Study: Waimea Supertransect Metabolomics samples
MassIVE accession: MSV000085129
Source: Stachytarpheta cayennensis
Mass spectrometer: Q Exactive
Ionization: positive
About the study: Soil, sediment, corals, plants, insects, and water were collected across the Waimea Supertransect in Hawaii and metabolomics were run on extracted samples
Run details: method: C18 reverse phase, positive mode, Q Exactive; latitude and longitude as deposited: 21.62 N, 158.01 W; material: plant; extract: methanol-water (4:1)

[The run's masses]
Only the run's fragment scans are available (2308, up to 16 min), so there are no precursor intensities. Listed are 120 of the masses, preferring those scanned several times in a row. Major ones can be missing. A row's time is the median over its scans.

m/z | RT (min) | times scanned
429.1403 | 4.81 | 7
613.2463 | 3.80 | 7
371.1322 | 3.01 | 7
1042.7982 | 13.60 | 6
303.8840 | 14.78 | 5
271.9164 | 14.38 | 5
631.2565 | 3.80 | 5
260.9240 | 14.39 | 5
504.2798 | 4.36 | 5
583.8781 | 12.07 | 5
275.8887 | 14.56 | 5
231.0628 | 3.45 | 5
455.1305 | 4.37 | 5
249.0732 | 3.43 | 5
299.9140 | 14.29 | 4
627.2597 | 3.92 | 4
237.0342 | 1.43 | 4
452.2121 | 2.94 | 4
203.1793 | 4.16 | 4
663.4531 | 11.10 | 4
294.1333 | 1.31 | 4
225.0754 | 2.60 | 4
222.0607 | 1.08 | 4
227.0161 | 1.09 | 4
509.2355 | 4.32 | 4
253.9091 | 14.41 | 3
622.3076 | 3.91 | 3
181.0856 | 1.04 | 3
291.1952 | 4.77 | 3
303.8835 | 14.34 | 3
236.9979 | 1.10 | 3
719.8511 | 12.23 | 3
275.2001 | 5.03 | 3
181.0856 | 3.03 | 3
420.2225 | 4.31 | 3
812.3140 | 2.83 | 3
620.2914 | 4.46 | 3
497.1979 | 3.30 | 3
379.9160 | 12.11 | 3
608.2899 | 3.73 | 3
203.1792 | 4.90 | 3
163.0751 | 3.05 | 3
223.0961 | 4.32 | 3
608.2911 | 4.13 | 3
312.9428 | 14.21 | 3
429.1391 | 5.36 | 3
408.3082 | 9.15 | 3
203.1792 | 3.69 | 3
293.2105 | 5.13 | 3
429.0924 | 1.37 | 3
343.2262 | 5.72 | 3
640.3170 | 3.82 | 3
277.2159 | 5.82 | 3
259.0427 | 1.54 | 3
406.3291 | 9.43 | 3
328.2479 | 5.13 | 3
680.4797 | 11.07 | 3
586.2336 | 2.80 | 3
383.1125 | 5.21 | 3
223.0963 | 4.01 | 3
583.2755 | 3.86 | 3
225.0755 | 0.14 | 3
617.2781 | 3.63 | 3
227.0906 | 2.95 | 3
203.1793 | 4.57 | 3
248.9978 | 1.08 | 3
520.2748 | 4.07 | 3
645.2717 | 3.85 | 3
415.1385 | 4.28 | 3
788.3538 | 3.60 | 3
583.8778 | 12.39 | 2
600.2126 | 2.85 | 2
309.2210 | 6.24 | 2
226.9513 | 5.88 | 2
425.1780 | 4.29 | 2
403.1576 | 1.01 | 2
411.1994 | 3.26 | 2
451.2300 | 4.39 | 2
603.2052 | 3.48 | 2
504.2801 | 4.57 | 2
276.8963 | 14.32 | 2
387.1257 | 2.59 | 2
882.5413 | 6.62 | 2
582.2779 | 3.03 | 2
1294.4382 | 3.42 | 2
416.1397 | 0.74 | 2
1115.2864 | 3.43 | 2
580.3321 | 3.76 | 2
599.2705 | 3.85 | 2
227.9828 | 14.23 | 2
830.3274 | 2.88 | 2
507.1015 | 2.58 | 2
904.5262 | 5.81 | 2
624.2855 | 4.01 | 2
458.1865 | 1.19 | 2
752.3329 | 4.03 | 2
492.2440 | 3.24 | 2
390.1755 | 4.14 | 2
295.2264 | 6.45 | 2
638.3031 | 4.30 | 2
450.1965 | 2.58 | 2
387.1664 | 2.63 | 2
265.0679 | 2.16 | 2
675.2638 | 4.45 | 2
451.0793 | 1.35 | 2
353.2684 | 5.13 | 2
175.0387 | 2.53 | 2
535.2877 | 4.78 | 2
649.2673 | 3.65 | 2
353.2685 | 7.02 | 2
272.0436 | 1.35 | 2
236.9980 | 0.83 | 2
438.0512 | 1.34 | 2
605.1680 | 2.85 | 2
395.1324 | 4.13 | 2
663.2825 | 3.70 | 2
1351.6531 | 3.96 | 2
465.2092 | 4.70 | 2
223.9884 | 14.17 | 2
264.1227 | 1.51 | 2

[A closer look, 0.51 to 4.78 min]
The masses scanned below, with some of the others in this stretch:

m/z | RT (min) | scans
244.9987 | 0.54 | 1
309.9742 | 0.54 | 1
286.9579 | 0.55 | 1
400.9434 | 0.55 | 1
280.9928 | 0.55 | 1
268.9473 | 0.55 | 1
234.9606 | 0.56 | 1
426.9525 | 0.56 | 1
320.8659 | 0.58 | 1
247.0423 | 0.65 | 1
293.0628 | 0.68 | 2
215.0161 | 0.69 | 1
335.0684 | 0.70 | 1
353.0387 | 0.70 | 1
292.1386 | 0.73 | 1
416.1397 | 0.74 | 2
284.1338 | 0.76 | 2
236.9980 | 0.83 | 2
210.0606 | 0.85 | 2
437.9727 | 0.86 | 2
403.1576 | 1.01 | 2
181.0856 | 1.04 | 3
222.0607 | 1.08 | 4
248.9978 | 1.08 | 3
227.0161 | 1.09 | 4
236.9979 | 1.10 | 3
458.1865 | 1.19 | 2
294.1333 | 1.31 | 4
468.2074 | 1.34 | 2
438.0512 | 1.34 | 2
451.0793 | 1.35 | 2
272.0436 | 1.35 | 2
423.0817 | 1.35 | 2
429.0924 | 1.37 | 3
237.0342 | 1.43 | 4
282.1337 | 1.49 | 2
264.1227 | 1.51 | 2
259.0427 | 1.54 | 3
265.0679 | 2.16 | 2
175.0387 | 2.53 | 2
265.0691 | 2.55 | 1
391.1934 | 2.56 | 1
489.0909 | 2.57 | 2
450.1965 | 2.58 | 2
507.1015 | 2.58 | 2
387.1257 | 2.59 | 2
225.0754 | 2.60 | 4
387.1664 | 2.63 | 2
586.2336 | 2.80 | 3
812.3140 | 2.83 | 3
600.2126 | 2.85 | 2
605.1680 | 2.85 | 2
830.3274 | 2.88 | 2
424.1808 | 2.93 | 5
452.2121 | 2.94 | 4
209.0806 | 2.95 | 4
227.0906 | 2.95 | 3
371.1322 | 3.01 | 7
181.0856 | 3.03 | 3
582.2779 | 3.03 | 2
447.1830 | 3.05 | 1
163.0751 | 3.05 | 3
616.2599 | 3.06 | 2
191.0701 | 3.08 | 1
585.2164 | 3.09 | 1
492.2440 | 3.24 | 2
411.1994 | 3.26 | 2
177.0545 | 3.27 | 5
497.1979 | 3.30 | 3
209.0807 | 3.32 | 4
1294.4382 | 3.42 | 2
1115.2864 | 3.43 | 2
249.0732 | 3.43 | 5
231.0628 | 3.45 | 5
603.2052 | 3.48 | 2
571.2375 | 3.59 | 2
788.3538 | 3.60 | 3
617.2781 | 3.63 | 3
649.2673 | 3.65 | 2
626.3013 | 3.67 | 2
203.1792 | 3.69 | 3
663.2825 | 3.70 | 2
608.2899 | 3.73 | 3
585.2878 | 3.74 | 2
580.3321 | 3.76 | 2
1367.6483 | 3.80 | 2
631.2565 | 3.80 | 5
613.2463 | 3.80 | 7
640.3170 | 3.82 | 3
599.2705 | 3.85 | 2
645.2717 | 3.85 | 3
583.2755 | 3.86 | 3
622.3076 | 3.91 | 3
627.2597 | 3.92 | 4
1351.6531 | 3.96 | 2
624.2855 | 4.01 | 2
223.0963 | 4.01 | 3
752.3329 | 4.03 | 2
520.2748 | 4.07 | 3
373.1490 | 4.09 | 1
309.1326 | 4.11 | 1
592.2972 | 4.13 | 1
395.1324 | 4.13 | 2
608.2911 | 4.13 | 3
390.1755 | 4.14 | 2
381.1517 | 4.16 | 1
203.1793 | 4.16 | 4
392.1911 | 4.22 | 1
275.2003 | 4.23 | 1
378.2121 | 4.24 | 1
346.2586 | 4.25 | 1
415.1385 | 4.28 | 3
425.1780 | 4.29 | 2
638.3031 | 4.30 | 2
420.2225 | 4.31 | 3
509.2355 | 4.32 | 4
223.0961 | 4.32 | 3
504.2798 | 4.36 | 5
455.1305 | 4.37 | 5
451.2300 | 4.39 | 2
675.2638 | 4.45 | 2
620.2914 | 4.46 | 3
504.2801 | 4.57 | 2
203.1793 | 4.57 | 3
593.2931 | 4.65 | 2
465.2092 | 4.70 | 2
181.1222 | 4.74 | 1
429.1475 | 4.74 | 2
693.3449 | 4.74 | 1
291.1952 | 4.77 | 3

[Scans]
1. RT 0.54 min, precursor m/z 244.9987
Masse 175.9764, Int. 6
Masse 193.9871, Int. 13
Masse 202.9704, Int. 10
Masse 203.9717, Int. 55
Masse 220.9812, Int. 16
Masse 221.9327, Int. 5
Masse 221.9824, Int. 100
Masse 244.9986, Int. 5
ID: Reads as inorganic or metal-containing ion. Estimated probability 0.80.

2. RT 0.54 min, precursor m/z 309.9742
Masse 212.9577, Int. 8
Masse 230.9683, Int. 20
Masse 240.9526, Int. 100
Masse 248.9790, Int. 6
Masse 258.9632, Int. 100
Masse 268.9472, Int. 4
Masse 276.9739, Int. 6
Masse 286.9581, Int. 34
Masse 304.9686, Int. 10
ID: Reads as inorganic or metal-containing ion. Estimated probability 0.80.

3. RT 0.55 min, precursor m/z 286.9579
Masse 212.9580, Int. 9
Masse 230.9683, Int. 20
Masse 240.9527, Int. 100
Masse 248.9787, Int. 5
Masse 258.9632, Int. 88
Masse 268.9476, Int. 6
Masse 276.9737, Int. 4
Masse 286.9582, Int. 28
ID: Reads as inorganic or metal-containing ion. Estimated probability 0.80.

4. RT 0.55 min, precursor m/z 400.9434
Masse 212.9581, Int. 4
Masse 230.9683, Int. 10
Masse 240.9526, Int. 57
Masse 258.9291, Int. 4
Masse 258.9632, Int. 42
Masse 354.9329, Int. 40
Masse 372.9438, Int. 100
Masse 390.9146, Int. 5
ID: Reads as inorganic or metal-containing ion. Estimated probability 0.80.

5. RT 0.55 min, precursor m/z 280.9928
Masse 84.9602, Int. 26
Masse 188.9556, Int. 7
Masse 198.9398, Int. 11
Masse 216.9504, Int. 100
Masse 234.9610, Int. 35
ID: Reads as inorganic or metal-containing ion. Estimated probability 0.80.

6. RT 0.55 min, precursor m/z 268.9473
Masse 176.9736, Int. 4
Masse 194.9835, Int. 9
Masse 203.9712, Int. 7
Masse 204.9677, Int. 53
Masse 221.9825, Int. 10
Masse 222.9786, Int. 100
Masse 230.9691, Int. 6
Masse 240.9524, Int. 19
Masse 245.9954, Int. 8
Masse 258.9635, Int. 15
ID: Reads as inorganic or metal-containing ion. Estimated probability 0.80.

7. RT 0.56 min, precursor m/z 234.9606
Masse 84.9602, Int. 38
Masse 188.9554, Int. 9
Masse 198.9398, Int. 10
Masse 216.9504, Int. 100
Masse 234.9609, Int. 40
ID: Reads as inorganic or metal-containing ion. Estimated probability 0.80.

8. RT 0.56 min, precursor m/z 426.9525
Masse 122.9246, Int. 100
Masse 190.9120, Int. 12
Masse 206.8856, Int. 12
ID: Reads as inorganic or metal-containing ion. Estimated probability 0.80.

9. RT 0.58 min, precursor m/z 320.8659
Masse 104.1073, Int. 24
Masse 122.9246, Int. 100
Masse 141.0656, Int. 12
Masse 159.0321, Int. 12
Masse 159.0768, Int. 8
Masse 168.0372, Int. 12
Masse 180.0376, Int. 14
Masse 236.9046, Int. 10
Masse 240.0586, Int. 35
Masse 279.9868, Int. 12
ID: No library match. No confident formula. Low-mass fragments fit 104.1073 C5H14NO+. Commonly read as 104.1073 (choline), though other structures fit.

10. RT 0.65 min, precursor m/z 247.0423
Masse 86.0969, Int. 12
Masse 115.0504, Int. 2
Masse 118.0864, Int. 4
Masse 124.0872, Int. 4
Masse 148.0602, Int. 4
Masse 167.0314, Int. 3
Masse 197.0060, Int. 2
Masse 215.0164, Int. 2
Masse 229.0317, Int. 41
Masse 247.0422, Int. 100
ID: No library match. No confident formula. Precursor loses H2O to 229.0317. Low-mass fragments fit 115.0504 C4H7N2O2+.

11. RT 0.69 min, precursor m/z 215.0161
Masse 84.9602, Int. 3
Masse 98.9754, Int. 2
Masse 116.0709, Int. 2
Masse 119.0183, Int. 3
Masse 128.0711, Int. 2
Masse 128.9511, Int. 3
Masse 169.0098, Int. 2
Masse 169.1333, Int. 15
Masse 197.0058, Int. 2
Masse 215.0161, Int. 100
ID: Ion formula C6H8NaO7+; adduct and structure open. A better scan would help confirm this.

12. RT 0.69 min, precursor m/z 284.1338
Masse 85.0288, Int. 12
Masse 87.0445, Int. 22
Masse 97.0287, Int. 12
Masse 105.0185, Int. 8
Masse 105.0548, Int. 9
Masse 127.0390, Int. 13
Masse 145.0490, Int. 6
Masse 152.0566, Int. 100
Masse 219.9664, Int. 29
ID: Ion formula C10H22NO8+; adduct and structure open. A better scan would help confirm this.

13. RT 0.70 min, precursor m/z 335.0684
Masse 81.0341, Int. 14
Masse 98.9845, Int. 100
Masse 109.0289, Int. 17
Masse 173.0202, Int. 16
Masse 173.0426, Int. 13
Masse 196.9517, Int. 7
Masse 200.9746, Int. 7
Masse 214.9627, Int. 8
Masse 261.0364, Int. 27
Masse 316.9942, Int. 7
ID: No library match. No confident formula. Low-mass fragments fit 109.0289 C6H5O2+.

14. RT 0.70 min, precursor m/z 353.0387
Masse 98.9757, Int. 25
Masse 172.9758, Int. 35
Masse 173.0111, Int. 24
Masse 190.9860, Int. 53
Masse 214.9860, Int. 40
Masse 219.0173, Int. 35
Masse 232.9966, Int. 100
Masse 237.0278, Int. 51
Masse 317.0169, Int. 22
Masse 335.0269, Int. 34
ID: Reads as metal adduct ion. Estimated probability 0.87.

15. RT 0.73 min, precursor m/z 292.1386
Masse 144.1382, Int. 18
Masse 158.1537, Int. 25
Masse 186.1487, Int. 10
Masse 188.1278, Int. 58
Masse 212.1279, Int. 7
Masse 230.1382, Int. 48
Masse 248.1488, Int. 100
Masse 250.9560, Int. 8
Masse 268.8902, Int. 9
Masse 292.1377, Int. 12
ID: Ion formula probably C12H22NO7+. This ion alone may not settle the call. Estimated probability 0.70.
Fragment ions:
144.1382 C8H18NO+
158.1537 C9H20NO+
186.1487 C10H20NO2+
188.1278 C9H18NO3+
212.1279 C11H18NO3+ (CH4O4 lost)
230.1382 C11H20NO4+ (CH2O3 lost)
248.1488 C11H22NO5+ (CO2 lost)
292.1377 C12H22NO7+ (precursor)

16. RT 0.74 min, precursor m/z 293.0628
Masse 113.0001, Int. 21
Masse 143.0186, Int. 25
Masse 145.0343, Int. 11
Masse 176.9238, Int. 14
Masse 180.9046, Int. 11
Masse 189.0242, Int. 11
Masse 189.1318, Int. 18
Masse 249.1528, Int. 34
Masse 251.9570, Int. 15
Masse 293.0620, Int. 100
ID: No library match. No confident formula. Precursor loses C6H12O6 to 113.0001.

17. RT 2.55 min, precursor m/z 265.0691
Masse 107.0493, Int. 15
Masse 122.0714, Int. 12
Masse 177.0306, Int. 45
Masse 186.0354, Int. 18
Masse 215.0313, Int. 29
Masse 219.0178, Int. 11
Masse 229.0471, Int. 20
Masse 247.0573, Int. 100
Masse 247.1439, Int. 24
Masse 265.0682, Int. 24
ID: Ion formula probably C11H14NaO6+. A better scan would help confirm this. Estimated probability 0.65.
Fragment ions:
107.0493 C7H7O+
247.0573 C11H12NaO5+ (H2O lost)
265.0682 C11H14NaO6+ (precursor)
Chance of each structure for C11H14O6 [M+Na]+:
0.11 COC(=O)C1=COC(O)C2C1C=CC2(O)CO
0.03 COC(=O)C1=COC(O)C2C(C)=CC(O)C12O
0.86 other

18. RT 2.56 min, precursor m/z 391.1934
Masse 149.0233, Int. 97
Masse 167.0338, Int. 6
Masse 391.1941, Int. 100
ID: Ion formula probably C16H32NaO9+. This ion alone may not settle the call. Estimated probability 0.89.
Fragment ions:
149.0233 C8H5O3+
167.0338 C8H7O4+
391.1941 C16H32NaO9+ (precursor)

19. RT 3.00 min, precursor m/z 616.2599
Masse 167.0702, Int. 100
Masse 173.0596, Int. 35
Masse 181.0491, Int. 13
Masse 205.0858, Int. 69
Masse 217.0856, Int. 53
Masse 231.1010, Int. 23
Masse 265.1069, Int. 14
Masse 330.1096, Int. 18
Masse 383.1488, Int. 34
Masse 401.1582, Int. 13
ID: Ion C28H42NO14+, likely [M+NH4]+ of C28H38O14; structure open. Estimated probability 0.98. Class: Lignan glycosides.
Fragment ions:
167.0702 C9H11O3+
173.0596 C11H9O2+
181.0491 C9H9O4+
205.0858 C12H13O3+
217.0856 C13H13O3+
231.1010 C14H15O3+
265.1069 C14H17O5+
330.1096 C18H18O6+•

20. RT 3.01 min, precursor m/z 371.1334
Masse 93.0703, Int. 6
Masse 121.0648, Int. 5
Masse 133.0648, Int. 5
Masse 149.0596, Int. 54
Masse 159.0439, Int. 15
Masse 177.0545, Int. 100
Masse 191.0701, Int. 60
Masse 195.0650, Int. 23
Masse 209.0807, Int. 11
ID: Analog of Dehydrologanin (COC(=O)C1=COC(OC2OC(CO)C(O)C(O)C2O)C2C(C)C(=O)CC12); mass difference -18.0106, -H2O. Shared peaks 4, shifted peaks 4. Ion formula C17H23O9+. The link is tentative.
Fragment ions:
121.0648 C8H9O+
133.0648 C9H9O+
149.0596 C9H9O2+
159.0439 C10H7O2+
177.0545 C10H9O3+
191.0701 C11H11O3+
195.0650 C10H11O4+
209.0807 C11H13O4+

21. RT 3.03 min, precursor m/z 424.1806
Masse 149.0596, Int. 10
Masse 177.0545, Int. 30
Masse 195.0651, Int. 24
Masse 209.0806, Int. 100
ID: Ion C17H30NO11+, likely [M+NH4]+ of C17H26O11; structure open. Estimated probability 0.99. Class: Prenol lipids.
Fragment ions:
149.0596 C9H9O2+
177.0545 C10H9O3+
195.0651 C10H11O4+
209.0806 C11H13O4+
Chance of each structure for C17H26O11 [M+NH4]+:
0.29 Ipolamiide, COC(=O)C1=COC(OC2OC(CO)C(O)C(O)C2O)C2C(C)(O)CCC12O
0.06 5,9-epi-penstemoside, COC(=O)C1=COC(OC2OC(CO)C(O)C(O)C2O)C2C(C)CC(O)C12O
0.06 Shanzhiside methyl ester, COC(=O)C1=COC(OC2OC(CO)C(O)C(O)C2O)C2C1C(O)CC2(C)O
0.59 other

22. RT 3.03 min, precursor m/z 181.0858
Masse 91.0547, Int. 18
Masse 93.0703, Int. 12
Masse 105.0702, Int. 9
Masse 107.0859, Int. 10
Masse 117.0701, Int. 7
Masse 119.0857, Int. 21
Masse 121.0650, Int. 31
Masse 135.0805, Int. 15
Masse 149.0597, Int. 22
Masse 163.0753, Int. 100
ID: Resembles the [M+H]+ spectrum of 5-(3,4-Dihydroxybenzyl)-4,5-dihydrofuran-2(3H)-one (O=C1CCC(Cc2ccc(O)c(O)c2)O1, m/z 209.0808); the precursor differs by -CO. 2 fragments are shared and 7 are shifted. That gives C10H12O3 ([M+H]+). The formula is firmer than the structure.
Fragment ions:
93.0703 C7H9+ (C3H4O3 lost)
105.0702 C8H9+ (C2H4O3 lost)
107.0859 C8H11+ (C2H2O3 lost)
121.0650 C8H9O+ (C2H4O2 lost)
135.0805 C9H11O+ (CH2O2 lost)
149.0597 C9H9O2+ (CH4O lost)
163.0753 C10H11O2+ (H2O lost)

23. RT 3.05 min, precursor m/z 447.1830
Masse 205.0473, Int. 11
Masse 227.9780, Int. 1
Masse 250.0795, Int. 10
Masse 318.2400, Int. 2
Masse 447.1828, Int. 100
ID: Ion formula C18H32NaO11+; adduct and structure open. This ion alone may not settle the call.

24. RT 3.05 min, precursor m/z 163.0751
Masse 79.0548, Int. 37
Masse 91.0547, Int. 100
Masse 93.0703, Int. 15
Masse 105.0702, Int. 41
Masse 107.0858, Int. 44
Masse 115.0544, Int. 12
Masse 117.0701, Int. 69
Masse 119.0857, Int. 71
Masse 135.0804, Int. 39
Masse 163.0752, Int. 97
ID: Appears at about the same time as scan 22, and together they fit one molecule, C10H12O3, as [M+H]+ there and [M+H-H2O]+ here. So this ion is probably C10H11O2+.
Fragment ions:
79.0548 C6H7+ (C4H4O2 lost)
91.0547 C7H7+ (C3H4O2 lost)
93.0703 C7H9+ (C3H2O2 lost)
105.0702 C8H9+ (C2H2O2 lost)
107.0858 C8H11+ (C2O2 lost)
115.0544 C9H7+ (CH4O2 lost)
117.0701 C9H9+ (CH2O2 lost)
119.0857 C9H11+ (CO2 lost)
135.0804 C9H11O+ (CO lost)
163.0752 C10H11O2+ (precursor)

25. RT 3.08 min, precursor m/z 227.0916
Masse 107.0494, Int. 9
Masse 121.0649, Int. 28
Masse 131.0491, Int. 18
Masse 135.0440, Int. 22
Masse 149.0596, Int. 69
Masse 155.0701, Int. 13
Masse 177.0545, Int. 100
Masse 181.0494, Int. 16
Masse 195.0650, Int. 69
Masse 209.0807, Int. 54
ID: Ion C11H15O5+, likely [M+H]+ of C11H14O5; structure open. Estimated probability 0.98. Class: Prenol lipids.
Fragment ions:
107.0494 C7H7O+
121.0649 C8H9O+
131.0491 C9H7O+
135.0440 C8H7O2+ (C3H8O3 lost)
149.0596 C9H9O2+ (C2H6O3 lost)
155.0701 C8H11O3+ (C3H4O2 lost)
177.0545 C10H9O3+
181.0494 C9H9O4+ (C2H6O lost)
195.0650 C10H11O4+ (CH4O lost)
209.0807 C11H13O4+ (H2O lost)

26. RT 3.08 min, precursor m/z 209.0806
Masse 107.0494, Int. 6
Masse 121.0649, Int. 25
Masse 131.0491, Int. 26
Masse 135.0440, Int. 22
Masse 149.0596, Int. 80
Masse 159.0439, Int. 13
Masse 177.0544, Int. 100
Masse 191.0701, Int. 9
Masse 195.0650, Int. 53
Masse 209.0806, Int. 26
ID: Ion formula C11H13O4+; adduct and structure open. Possibly formed in the source. Estimated probability 1.00.
Fragment ions:
107.0494 C7H7O+
121.0649 C8H9O+ (C3H4O3 lost)
131.0491 C9H7O+ (C2H6O3 lost)
135.0440 C8H7O2+ (C3H6O2 lost)
149.0596 C9H9O2+ (C2H4O2 lost)
159.0439 C10H7O2+
177.0544 C10H9O3+ (CH4O lost)
191.0701 C11H11O3+ (H2O lost)
195.0650 C10H11O4+ (CH2 lost)
209.0806 C11H13O4+ (precursor)

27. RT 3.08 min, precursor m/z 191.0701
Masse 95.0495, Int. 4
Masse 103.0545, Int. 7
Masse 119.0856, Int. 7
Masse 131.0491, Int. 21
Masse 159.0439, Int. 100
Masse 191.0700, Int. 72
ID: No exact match. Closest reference: Sinapyl alcohol, COc1cc(C=CCO)cc(OC)c1O ([M+H-H2O]+ 193.0859), shifted by -2.0157 (-H2). (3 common, 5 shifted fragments) Ion formula C11H11O3+. The link is tentative.
Fragment ions:
95.0495 C6H7O+ (C5H4O2 lost)
103.0545 C8H7+ (C3H4O3 lost)
119.0856 C9H11+ (C2O3 lost)
131.0491 C9H7O+ (C2H4O2 lost)
159.0439 C10H7O2+ (CH4O lost)
191.0700 C11H11O3+ (precursor)

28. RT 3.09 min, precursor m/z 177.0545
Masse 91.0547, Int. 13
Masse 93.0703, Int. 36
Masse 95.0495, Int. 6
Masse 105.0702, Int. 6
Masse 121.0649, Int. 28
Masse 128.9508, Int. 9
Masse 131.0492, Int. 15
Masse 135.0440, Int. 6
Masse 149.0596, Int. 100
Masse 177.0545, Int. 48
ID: Ion formula C10H9O3+; adduct and structure open. Estimated probability 1.00. Class: Benzofurans.
Fragment ions:
91.0547 C7H7+ (C3H2O3 lost)
93.0703 C7H9+ (C3O3 lost)
95.0495 C6H7O+ (C4H2O2 lost)
105.0702 C8H9+ (C2O3 lost)
121.0649 C8H9O+ (C2O2 lost)
131.0492 C9H7O+ (CH2O2 lost)
135.0440 C8H7O2+ (C2H2O lost)
149.0596 C9H9O2+ (CO lost)
177.0545 C10H9O3+ (precursor)

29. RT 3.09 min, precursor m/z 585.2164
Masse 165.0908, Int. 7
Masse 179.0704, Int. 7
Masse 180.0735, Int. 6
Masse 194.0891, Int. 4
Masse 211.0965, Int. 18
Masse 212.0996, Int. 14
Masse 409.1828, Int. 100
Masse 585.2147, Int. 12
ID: Ion formula probably C25H38NaO14+. This ion alone may not settle the call. Estimated probability 0.86.
Fragment ions:
165.0908 C10H13O2+
179.0704 C10H11O3+
211.0965 C11H15O4+
409.1828 C19H30NaO8+
585.2147 C25H38NaO14+ (precursor)

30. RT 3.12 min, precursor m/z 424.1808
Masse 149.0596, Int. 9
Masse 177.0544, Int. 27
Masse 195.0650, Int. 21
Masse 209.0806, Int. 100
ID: Ion C17H30NO11+, likely [M+NH4]+ of C17H26O11; structure open. Estimated probability 0.99. Class: Prenol lipids.
Fragment ions:
149.0596 C9H9O2+
177.0544 C10H9O3+
195.0650 C10H11O4+
209.0806 C11H13O4+
Chance of each structure for C17H26O11 [M+NH4]+:
0.29 Ipolamiide, COC(=O)C1=COC(OC2OC(CO)C(O)C(O)C2O)C2C(C)(O)CCC12O
0.06 5,9-epi-penstemoside, COC(=O)C1=COC(OC2OC(CO)C(O)C(O)C2O)C2C(C)CC(O)C12O
0.06 Shanzhiside methyl ester, COC(=O)C1=COC(OC2OC(CO)C(O)C(O)C2O)C2C1C(O)CC2(C)O
0.59 other

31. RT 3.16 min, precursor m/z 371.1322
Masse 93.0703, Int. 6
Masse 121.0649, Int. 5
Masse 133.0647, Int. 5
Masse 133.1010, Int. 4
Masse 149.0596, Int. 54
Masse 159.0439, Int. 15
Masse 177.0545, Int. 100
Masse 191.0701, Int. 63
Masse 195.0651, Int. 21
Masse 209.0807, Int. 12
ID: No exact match. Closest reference: Dehydrologanin, COC(=O)C1=COC(OC2OC(CO)C(O)C(O)C2O)C2C(C)C(=O)CC12 ([M+H]+ 389.1442), shifted by -18.0106 (-H2O). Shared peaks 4, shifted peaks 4. That gives C17H23O9+. The scaffold is a hypothesis.
Fragment ions:
121.0649 C8H9O+
133.0647 C9H9O+
149.0596 C9H9O2+
159.0439 C10H7O2+
177.0545 C10H9O3+
191.0701 C11H11O3+
195.0651 C10H11O4+
209.0807 C11H13O4+

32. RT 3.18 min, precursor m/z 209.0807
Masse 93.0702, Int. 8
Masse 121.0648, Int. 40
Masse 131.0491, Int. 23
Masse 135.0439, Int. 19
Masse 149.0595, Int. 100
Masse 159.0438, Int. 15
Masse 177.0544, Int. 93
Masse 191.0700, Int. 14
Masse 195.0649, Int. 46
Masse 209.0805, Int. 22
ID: Ion formula C11H13O4+; adduct and structure open. Possibly formed in the source. Estimated probability 1.00.
Fragment ions:
93.0702 C7H9+
121.0648 C8H9O+ (C3H4O3 lost)
131.0491 C9H7O+ (C2H6O3 lost)
135.0439 C8H7O2+ (C3H6O2 lost)
149.0595 C9H9O2+ (C2H4O2 lost)
159.0438 C10H7O2+
177.0544 C10H9O3+ (CH4O lost)
191.0700 C11H11O3+ (H2O lost)
195.0649 C10H11O4+ (CH2 lost)
209.0805 C11H13O4+ (precursor)

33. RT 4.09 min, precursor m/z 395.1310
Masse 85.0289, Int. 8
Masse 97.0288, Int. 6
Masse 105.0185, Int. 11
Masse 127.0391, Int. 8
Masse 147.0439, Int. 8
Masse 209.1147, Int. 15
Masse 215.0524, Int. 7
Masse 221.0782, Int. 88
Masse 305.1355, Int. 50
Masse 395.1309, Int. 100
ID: Ion C17H24NaO9+, likely [M+Na]+ of C17H24O9; structure open. Estimated probability 0.99.
Fragment ions:
85.0289 C4H5O2+
97.0288 C5H5O2+
105.0185 C3H5O4+
127.0391 C6H7O3+
147.0439 C9H7O2+
209.1147 C10H18NaO3+
215.0524 C7H12NaO6+
221.0782 C10H14NaO4+
305.1355 C15H22NaO5+ (C2H2O4 lost)
395.1309 C17H24NaO9+ (precursor)

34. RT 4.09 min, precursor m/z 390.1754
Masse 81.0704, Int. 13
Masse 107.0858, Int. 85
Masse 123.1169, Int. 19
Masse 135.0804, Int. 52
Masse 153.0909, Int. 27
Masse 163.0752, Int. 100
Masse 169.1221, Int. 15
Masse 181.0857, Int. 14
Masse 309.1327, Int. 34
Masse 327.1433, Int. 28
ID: Comes out with scan 33, and together they fit one molecule, C17H24O9, as [M+Na]+ there and [M+NH4]+ here. The ion is then C17H28NO9+.
Fragment ions:
81.0704 C6H9+
107.0858 C8H11+
123.1169 C9H15+
135.0804 C9H11O+
153.0909 C9H13O2+
163.0752 C10H11O2+
169.1221 C10H17O2+
181.0857 C10H13O3+
309.1327 C16H21O6+
327.1433 C16H23O7+ (CH5NO2 lost)

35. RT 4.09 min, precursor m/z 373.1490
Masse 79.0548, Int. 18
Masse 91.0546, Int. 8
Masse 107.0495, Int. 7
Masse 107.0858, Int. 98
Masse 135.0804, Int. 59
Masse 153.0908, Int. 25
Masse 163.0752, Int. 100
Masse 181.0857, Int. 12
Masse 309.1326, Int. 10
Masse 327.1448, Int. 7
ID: Elutes with scan 33, and the two masses fit one molecule, C17H24O9, as [M+Na]+ there and [M+H]+ here. So this ion is probably C17H25O9+.
Fragment ions:
79.0548 C6H7+
91.0546 C7H7+
107.0495 C7H7O+
107.0858 C8H11+
135.0804 C9H11O+
153.0908 C9H13O2+
163.0752 C10H11O2+
181.0857 C10H13O3+
309.1326 C16H21O6+ (CH2O2 + H2O lost)
327.1448 C16H23O7+ (CH2O2 lost)

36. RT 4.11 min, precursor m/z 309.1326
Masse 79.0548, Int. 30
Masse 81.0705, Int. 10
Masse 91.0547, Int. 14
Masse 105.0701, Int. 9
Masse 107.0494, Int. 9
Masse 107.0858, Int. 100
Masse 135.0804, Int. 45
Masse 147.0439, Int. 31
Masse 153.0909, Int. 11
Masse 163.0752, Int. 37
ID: Ion formula C16H21O6+; adduct and structure open. Estimated probability 0.99.
Fragment ions:
79.0548 C6H7+
81.0705 C6H9+
91.0547 C7H7+
105.0701 C8H9+
107.0494 C7H7O+
107.0858 C8H11+
135.0804 C9H11O+
147.0439 C9H7O2+
153.0909 C9H13O2+
163.0752 C10H11O2+

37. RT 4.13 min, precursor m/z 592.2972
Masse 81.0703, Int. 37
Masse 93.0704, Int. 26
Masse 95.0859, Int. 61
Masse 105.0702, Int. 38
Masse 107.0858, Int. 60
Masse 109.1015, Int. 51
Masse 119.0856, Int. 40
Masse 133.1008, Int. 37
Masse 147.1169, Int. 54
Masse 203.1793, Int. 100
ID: Ion C27H46NO13+, likely [M+NH4]+ of C27H42O13; structure open. Estimated probability 0.98.
Fragment ions:
81.0703 C6H9+
93.0704 C7H9+
95.0859 C7H11+
105.0702 C8H9+
107.0858 C8H11+
109.1015 C8H13+
119.0856 C9H11+
133.1008 C10H13+
147.1169 C11H15+
203.1793 C15H23+

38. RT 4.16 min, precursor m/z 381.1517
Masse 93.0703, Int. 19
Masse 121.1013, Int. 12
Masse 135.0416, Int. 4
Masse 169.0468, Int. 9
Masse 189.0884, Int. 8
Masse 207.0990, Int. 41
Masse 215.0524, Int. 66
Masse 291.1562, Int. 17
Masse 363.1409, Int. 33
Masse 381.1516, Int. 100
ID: Ion C17H26NaO8+, likely [M+Na]+ of C17H26O8; structure open. Estimated probability 0.98.
Fragment ions:
93.0703 C7H9+
121.1013 C9H13+
135.0416 C6H8NaO2+
169.0468 C6H10NaO4+
189.0884 C10H14NaO2+
207.0990 C10H16NaO3+
215.0524 C7H12NaO6+
291.1562 C15H24NaO4+ (C2H2O4 lost)
363.1409 C17H24NaO7+ (H2O lost)
381.1516 C17H26NaO8+ (precursor)

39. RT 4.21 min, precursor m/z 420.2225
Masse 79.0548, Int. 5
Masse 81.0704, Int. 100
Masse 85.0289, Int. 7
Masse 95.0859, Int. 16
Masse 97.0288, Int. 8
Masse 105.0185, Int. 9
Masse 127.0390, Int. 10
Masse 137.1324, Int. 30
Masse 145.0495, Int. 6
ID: Ion C19H34NO9+, likely [M+NH4]+ of C19H30O9; structure open. Estimated probability 0.98.
Fragment ions:
79.0548 C6H7+
81.0704 C6H9+
85.0289 C4H5O2+
95.0859 C7H11+
97.0288 C5H5O2+
105.0185 C3H5O4+
127.0390 C6H7O3+
137.1324 C10H17+
145.0495 C6H9O4+
Chance of each structure for C19H30O9 [M+NH4]+:
0.44 C=CC(C)(CCC=C(C)C)OC1OC(COC(=O)CC(=O)O)C(O)C(O)C1O
0.33 CC(C)=CCCC(C)=CCOC1OC(COC(=O)CC(=O)O)C(O)C(O)C1O
0.23 other

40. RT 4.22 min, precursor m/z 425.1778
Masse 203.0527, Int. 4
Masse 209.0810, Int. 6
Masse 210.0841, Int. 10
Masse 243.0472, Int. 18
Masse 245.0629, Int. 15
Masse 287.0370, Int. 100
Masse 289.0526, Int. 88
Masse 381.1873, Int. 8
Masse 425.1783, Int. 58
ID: Appears at about the same time as scan 39, and the two masses fit one molecule, C19H30O9, as [M+NH4]+ there and [M+Na]+ here. So this ion is probably C19H30NaO9+.
Fragment ions:
203.0527 C6H12NaO6+
209.0810 C11H13O4+
243.0472 C8H12NaO7+
245.0629 C8H14NaO7+
287.0370 C9H12NaO9+
289.0526 C9H14NaO9+
381.1873 C18H30NaO7+ (CO2 lost)
425.1783 C19H30NaO9+ (precursor)
Chance of each structure for C19H30O9 [M+Na]+:
0.49 C=CC(C)(CCC=C(C)C)OC1OC(COC(=O)CC(=O)O)C(O)C(O)C1O
0.18 CC(C)=CCCC(C)=CCOC1OC(COC(=O)CC(=O)O)C(O)C(O)C1O
0.33 other

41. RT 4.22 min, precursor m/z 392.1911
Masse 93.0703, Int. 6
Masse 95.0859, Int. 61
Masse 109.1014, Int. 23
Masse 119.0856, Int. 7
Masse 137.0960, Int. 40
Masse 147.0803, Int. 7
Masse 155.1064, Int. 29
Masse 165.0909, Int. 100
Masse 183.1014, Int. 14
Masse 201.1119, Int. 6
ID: Ion C17H30NO9+, likely [M+NH4]+ of C17H26O9; structure open. Estimated probability 0.86.
Fragment ions:
93.0703 C7H9+
95.0859 C7H11+
109.1014 C8H13+
119.0856 C9H11+
137.0960 C9H13O+
147.0803 C10H11O+
155.1064 C9H15O2+
165.0909 C10H13O2+
183.1014 C10H15O3+
201.1119 C10H17O4+

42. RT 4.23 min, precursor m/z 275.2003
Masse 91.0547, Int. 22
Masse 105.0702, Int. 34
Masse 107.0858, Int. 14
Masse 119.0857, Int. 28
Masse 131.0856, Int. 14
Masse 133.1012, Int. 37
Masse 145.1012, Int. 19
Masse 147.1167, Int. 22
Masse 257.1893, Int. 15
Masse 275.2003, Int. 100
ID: Ion formula C18H27O2+; adduct and structure open. Estimated probability 1.00. Class: Fatty Acyls.
Fragment ions:
91.0547 C7H7+
105.0702 C8H9+
107.0858 C8H11+
119.0857 C9H11+
131.0856 C10H11+
133.1012 C10H13+
145.1012 C11H13+
147.1167 C11H15+
257.1893 C18H25O+ (H2O lost)
275.2003 C18H27O2+ (precursor)

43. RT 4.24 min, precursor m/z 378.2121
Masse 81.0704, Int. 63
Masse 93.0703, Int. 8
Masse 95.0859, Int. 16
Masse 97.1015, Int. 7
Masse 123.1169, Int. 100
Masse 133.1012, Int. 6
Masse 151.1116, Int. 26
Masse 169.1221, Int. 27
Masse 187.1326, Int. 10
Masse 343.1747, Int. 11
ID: Ion C17H32NO8+, likely [M+NH4]+ of C17H28O8; structure open. Estimated probability 0.94.
Fragment ions:
81.0704 C6H9+
93.0703 C7H9+
95.0859 C7H11+
97.1015 C7H13+
123.1169 C9H15+
133.1012 C10H13+
151.1116 C10H15O+
169.1221 C10H17O2+
187.1326 C10H19O3+
343.1747 C17H27O7+ (H2O + NH3 lost)

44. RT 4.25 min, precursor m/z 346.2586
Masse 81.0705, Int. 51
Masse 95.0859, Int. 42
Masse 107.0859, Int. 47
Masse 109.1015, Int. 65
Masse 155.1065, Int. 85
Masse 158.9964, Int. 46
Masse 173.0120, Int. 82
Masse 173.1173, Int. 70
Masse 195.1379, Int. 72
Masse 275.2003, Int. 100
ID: Ion C18H36NO5+, likely [M+NH4]+ of C18H32O5; structure open. Estimated probability 0.96. Class: Fatty Acyls.
Fragment ions:
81.0705 C6H9+
95.0859 C7H11+
107.0859 C8H11+
109.1015 C8H13+
155.1065 C9H15O2+
173.1173 C9H17O3+
275.2003 C18H27O2+

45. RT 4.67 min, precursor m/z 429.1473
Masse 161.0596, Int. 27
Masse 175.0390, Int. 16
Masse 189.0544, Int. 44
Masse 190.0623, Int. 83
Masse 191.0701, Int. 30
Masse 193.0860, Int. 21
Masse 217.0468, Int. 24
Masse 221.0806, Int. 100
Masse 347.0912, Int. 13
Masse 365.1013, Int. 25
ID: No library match. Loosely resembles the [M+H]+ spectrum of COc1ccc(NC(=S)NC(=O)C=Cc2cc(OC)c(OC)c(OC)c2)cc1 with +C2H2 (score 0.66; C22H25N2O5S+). Candidate ion formulas, none certain: C22H25N2O5S+ 0.63. If right, neutral C22H24N2O5S, [M+H]+. Assuming C22H25N2O5S+: assigned ions: 221.0806 C12H13O4+, 193.0860 C11H13O3+, 191.0701 C11H11O3+, 189.0544 C11H9O3+, 175.0390 C10H7O3+, 161.0596 C10H9O2+.

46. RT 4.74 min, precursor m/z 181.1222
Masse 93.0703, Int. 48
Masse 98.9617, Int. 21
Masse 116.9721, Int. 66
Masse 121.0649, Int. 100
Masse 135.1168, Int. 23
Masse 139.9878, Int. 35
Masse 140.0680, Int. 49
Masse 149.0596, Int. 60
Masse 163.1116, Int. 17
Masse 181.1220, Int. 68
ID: Ion formula C11H17O2+; adduct and structure open.

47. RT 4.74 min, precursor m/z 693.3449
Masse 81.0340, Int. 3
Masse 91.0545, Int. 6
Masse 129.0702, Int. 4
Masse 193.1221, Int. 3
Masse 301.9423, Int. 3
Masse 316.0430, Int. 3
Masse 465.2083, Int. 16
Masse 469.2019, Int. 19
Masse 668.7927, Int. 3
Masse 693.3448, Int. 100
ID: Ion formula probably C34H54NaO13+. Estimated probability 0.63.
Fragment ions:
81.0340 C5H5O+
91.0545 C7H7+
129.0702 C10H9+
193.1221 C12H17O2+
316.0430 C12H12O10+•
465.2083 C22H34NaO9+
693.3448 C34H54NaO13+ (precursor)

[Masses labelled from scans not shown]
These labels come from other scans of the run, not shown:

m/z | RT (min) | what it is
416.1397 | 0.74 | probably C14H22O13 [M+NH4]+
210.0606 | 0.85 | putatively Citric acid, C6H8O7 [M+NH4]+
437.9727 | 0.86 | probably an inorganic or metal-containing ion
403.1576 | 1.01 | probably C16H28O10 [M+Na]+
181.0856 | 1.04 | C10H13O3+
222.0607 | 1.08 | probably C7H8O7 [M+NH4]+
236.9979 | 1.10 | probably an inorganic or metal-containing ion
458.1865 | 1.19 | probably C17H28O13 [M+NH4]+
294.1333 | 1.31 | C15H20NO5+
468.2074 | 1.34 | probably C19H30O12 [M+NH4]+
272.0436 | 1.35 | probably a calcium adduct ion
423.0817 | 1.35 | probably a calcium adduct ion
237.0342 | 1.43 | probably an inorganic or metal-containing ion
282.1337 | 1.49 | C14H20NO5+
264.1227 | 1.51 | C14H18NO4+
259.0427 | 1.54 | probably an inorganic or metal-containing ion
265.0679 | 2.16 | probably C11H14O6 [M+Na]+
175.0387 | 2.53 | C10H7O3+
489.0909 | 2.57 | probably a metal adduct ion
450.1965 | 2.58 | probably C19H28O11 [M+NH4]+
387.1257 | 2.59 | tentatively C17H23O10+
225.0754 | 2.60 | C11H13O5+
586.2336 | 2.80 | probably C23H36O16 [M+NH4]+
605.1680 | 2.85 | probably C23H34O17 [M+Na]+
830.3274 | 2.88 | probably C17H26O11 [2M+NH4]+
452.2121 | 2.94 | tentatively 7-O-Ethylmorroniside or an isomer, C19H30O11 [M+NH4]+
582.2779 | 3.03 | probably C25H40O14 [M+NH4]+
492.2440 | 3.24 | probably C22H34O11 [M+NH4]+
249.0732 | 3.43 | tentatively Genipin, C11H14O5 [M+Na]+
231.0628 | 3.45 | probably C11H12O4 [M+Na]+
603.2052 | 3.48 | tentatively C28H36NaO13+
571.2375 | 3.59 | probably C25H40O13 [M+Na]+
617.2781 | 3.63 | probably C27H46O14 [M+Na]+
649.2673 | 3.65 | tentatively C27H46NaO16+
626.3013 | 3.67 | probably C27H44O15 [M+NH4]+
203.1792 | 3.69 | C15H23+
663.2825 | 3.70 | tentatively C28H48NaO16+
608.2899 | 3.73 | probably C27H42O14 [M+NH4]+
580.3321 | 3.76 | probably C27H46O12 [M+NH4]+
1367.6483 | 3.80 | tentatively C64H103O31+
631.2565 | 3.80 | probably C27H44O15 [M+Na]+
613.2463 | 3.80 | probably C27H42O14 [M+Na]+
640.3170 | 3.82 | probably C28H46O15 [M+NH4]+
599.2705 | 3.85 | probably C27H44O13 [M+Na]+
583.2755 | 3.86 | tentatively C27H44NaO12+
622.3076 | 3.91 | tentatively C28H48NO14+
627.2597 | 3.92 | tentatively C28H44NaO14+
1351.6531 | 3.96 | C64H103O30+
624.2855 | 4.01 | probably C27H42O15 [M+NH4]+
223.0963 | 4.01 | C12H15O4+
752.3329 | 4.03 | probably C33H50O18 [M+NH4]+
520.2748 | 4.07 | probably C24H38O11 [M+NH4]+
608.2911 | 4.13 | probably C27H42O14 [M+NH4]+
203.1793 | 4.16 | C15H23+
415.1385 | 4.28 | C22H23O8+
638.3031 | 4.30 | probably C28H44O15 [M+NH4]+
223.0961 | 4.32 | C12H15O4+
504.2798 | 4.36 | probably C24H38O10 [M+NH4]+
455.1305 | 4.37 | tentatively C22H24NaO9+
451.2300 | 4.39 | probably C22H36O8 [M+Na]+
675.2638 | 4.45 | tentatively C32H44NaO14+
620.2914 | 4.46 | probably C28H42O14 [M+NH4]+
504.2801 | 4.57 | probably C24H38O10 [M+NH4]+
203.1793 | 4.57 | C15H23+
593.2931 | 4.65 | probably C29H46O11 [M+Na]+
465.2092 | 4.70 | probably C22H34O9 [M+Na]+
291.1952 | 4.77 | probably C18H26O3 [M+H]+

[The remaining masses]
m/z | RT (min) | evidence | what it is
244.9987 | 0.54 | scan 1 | probably an inorganic or metal-containing ion
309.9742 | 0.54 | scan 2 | probably an inorganic or metal-containing ion
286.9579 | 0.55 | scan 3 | probably an inorganic or metal-containing ion
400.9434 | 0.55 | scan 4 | probably an inorganic or metal-containing ion
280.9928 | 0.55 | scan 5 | probably an inorganic or metal-containing ion
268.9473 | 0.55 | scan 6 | probably an inorganic or metal-containing ion
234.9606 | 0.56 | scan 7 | probably an inorganic or metal-containing ion
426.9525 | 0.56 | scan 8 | probably an inorganic or metal-containing ion
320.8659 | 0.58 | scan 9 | no label
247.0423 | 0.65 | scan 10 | no label
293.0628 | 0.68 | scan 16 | no label
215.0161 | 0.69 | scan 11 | probably C6H8NaO7+
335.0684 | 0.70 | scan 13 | no label
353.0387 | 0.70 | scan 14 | probably a metal adduct ion
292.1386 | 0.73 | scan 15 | tentatively C12H22NO7+
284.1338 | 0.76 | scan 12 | probably C10H22NO8+
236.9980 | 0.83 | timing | probably [M+2Na-H]+ of the molecule that gives 210.0606 (putatively Citric acid)
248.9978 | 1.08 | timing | probably [M+2Na-H]+ of the molecule that gives 222.0607 (C7H8O7)
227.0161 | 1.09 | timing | probably [M+Na]+ of the molecule that gives 222.0607 (C7H8O7)
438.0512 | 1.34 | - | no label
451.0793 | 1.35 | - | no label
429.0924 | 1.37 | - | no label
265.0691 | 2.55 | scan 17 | tentatively C11H14NaO6+
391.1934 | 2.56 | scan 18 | tentatively C16H32NaO9+
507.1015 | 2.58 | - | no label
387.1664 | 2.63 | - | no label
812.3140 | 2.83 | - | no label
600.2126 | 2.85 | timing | probably [M+NH4]+ of the molecule that gives 605.1680 (C23H34O17)
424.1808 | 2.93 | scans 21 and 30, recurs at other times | probably C17H26O11 [M+NH4]+ (perhaps background, or a peak's tail)
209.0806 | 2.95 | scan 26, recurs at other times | C11H13O4+ (perhaps background, or a peak's tail)
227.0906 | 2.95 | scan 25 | probably C11H14O5 [M+H]+
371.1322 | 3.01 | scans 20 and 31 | C17H23O9+
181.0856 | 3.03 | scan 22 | probably C10H12O3 [M+H]+
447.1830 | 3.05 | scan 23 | probably C18H32NaO11+
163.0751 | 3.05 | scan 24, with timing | probably [M+H-H2O]+ of the molecule that gives 181.0856 (C10H12O3)
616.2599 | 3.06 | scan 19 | probably C28H38O14 [M+NH4]+
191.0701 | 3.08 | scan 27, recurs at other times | C11H11O3+ (perhaps background, or a peak's tail)
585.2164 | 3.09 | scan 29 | tentatively C25H38NaO14+
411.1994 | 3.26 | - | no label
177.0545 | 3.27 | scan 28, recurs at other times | C10H9O3+ (perhaps background, or a peak's tail)
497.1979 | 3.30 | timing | probably [M+Na]+ of the molecule that gives 492.2440 (C22H34O11)
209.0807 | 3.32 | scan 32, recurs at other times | C11H13O4+ (perhaps background, or a peak's tail)
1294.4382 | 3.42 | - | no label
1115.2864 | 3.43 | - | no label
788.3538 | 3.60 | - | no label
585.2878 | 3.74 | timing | probably [M+Na]+ of the molecule that gives 580.3321 (C27H46O12)
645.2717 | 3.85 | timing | probably [M+Na]+ of the molecule that gives 640.3170 (C28H46O15)
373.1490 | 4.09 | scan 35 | probably C17H24O9 [M+H]+
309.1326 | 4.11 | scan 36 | C16H21O6+
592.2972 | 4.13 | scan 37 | probably C27H42O13 [M+NH4]+
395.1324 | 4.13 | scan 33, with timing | probably [M+Na]+ of the molecule that gives 373.1490 (C17H24O9)
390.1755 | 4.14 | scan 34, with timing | probably [M+NH4]+ of the molecule that gives 373.1490 (C17H24O9)
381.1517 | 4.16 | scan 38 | probably C17H26O8 [M+Na]+
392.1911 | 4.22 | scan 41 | probably C17H26O9 [M+NH4]+
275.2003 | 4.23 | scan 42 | C18H27O2+
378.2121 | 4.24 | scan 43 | probably C17H28O8 [M+NH4]+
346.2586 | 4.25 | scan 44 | probably C18H32O5 [M+NH4]+
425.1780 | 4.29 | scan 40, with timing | probably [M+Na]+ of the molecule that gives 420.2225 (C19H30O9)
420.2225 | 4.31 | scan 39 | probably C19H30O9 [M+NH4]+
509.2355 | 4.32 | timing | probably [M+Na]+ of the molecule that gives 504.2798 (C24H38O10)
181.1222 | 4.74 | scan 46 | probably C11H17O2+
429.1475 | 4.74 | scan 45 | no label
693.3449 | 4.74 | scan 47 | tentatively C34H54NaO13+

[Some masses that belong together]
- At 0.85 min, 2 masses probably come from one molecule, putatively Citric acid (C6H8O7): 210.0606 [M+NH4]+ and 236.9980 [M+2Na-H]+.
- At 1.08 min, 3 masses probably come from one molecule, C7H8O7: 222.0607 [M+NH4]+, 227.0161 [M+Na]+ and 248.9978 [M+2Na-H]+.
- At 2.85 min, 2 masses probably come from one molecule, C23H34O17: 605.1680 [M+Na]+ and 600.2126 [M+NH4]+.
- At 3.03 min, 2 masses probably come from one molecule, C10H12O3: 181.0856 [M+H]+ and 163.0751 [M+H-H2O]+.
- At 3.24 min, 2 masses probably come from one molecule, C22H34O11: 492.2440 [M+NH4]+ and 497.1979 [M+Na]+.
- At 3.76 min, 2 masses probably come from one molecule, C27H46O12: 580.3321 [M+NH4]+ and 585.2878 [M+Na]+.
- At 3.82 min, 2 masses probably come from one molecule, C28H46O15: 640.3170 [M+NH4]+ and 645.2717 [M+Na]+.
- At 4.09 min, 3 masses probably come from one molecule, C17H24O9: 373.1490 [M+H]+, 395.1324 [M+Na]+ and 390.1755 [M+NH4]+.
- At 4.31 min, 2 masses probably come from one molecule, C19H30O9: 420.2225 [M+NH4]+ and 425.1780 [M+Na]+.
- At 4.36 min, 2 masses probably come from one molecule, C24H38O10: 504.2798 [M+NH4]+ and 509.2355 [M+Na]+.